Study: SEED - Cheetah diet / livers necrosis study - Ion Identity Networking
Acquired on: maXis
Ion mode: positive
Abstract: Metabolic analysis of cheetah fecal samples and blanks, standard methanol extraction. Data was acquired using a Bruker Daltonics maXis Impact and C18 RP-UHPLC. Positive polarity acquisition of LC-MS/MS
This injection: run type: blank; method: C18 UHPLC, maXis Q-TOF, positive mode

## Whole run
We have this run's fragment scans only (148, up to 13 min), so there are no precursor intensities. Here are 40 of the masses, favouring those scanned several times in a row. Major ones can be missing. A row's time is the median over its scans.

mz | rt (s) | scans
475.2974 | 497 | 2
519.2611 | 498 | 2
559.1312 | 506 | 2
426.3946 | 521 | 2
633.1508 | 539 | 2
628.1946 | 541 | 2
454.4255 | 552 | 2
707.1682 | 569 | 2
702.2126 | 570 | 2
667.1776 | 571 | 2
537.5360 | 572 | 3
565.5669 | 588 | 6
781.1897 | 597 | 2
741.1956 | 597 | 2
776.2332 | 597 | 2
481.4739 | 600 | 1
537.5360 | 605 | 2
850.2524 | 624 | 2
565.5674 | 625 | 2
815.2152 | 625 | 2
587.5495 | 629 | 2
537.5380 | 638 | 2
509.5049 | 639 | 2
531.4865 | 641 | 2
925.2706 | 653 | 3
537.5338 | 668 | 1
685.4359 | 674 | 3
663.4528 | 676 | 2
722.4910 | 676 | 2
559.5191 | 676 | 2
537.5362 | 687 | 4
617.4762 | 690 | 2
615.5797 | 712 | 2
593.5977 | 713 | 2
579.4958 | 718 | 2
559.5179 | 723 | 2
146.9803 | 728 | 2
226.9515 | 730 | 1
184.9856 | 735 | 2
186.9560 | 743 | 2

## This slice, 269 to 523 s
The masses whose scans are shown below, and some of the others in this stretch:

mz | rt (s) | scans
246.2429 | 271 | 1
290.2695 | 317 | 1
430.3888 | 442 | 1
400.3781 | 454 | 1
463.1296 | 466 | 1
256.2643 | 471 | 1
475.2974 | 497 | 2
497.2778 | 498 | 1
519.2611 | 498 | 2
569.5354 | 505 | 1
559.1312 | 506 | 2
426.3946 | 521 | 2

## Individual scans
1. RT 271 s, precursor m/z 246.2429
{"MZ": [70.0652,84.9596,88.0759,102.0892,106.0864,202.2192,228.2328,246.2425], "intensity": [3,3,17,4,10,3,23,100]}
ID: The ion is C14H32NO2+.
Peak formulas, by exact mass: 228.2328: C14H30NO+ loss of H2O; 246.2425: precursor

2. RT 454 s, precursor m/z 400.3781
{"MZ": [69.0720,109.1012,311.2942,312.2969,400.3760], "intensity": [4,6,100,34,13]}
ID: The ion is C24H50NO3+.
Peak formulas, by exact mass: 109.1012: C8H13+; 311.2942: C20H39O2+ loss of C4H11NO; 400.3760: precursor

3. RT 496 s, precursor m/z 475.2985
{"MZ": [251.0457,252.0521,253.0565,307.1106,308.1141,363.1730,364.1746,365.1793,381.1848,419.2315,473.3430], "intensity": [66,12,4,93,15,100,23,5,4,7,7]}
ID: C28H44O4P+; most likely C28H43O4P as [M+H]+. No structure assigned. Likely class: Organic phosphoric acids and derivatives.
Peak formulas, by exact mass: 251.0457: C12H12O4P+; 307.1106: C16H20O4P+; 363.1730: C20H28O4P+

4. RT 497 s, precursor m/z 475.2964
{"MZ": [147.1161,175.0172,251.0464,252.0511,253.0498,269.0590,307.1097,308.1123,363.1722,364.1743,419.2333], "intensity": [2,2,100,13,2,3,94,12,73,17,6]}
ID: C28H44O4P+; most likely C28H43O4P as [M+H]+. No structure assigned. Likely class: Organic phosphoric acids and derivatives.
Peak formulas, by exact mass: 251.0464: C12H12O4P+; 307.1097: C16H20O4P+; 363.1722: C20H28O4P+; 419.2333: C24H36O4P+ loss of C4H8

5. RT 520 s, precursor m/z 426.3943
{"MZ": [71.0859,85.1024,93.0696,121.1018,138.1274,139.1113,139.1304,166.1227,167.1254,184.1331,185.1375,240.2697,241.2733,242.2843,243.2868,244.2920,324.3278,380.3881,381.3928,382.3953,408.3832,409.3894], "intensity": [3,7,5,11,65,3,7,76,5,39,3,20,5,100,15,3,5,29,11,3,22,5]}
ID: C26H52NO3+; most likely C26H51NO3 as [M+H]+. No structure assigned. Likely class: Fatty Acyls.
Candidates for C26H51NO3 [M+H]+, with the chance of each: CCCCCCCCCCCCCCCCNC(=O)CCCCCCCCC(=O)O (in silico) 0.18; other 0.82
Peak formulas, by exact mass: 93.0696: C7H9+; 121.1018: C9H13+; 138.1274: C9H16N+; 166.1227: C10H16NO+; 184.1331: C10H18NO2+; 240.2697: C16H34N+; 242.2843: C16H36N+; 324.3278: C21H42NO+; 380.3881: C25H50NO+ loss of CH2O2; 408.3832: C26H50NO2+ loss of H2O

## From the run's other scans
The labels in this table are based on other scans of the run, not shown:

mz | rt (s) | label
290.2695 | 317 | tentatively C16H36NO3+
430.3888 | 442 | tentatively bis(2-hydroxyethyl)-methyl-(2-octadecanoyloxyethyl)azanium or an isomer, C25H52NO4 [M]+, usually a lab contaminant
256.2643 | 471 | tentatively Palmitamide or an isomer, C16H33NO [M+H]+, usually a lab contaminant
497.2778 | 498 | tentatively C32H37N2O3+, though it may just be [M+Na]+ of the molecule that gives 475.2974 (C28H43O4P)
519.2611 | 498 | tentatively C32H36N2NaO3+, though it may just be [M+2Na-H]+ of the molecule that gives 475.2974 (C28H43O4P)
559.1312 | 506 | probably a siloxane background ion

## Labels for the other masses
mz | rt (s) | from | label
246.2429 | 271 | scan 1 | C14H32NO2+
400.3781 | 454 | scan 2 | C24H50NO3+
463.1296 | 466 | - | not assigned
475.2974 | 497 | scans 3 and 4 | probably C28H43O4P [M+H]+
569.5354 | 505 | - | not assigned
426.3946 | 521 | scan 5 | probably C26H51NO3 [M+H]+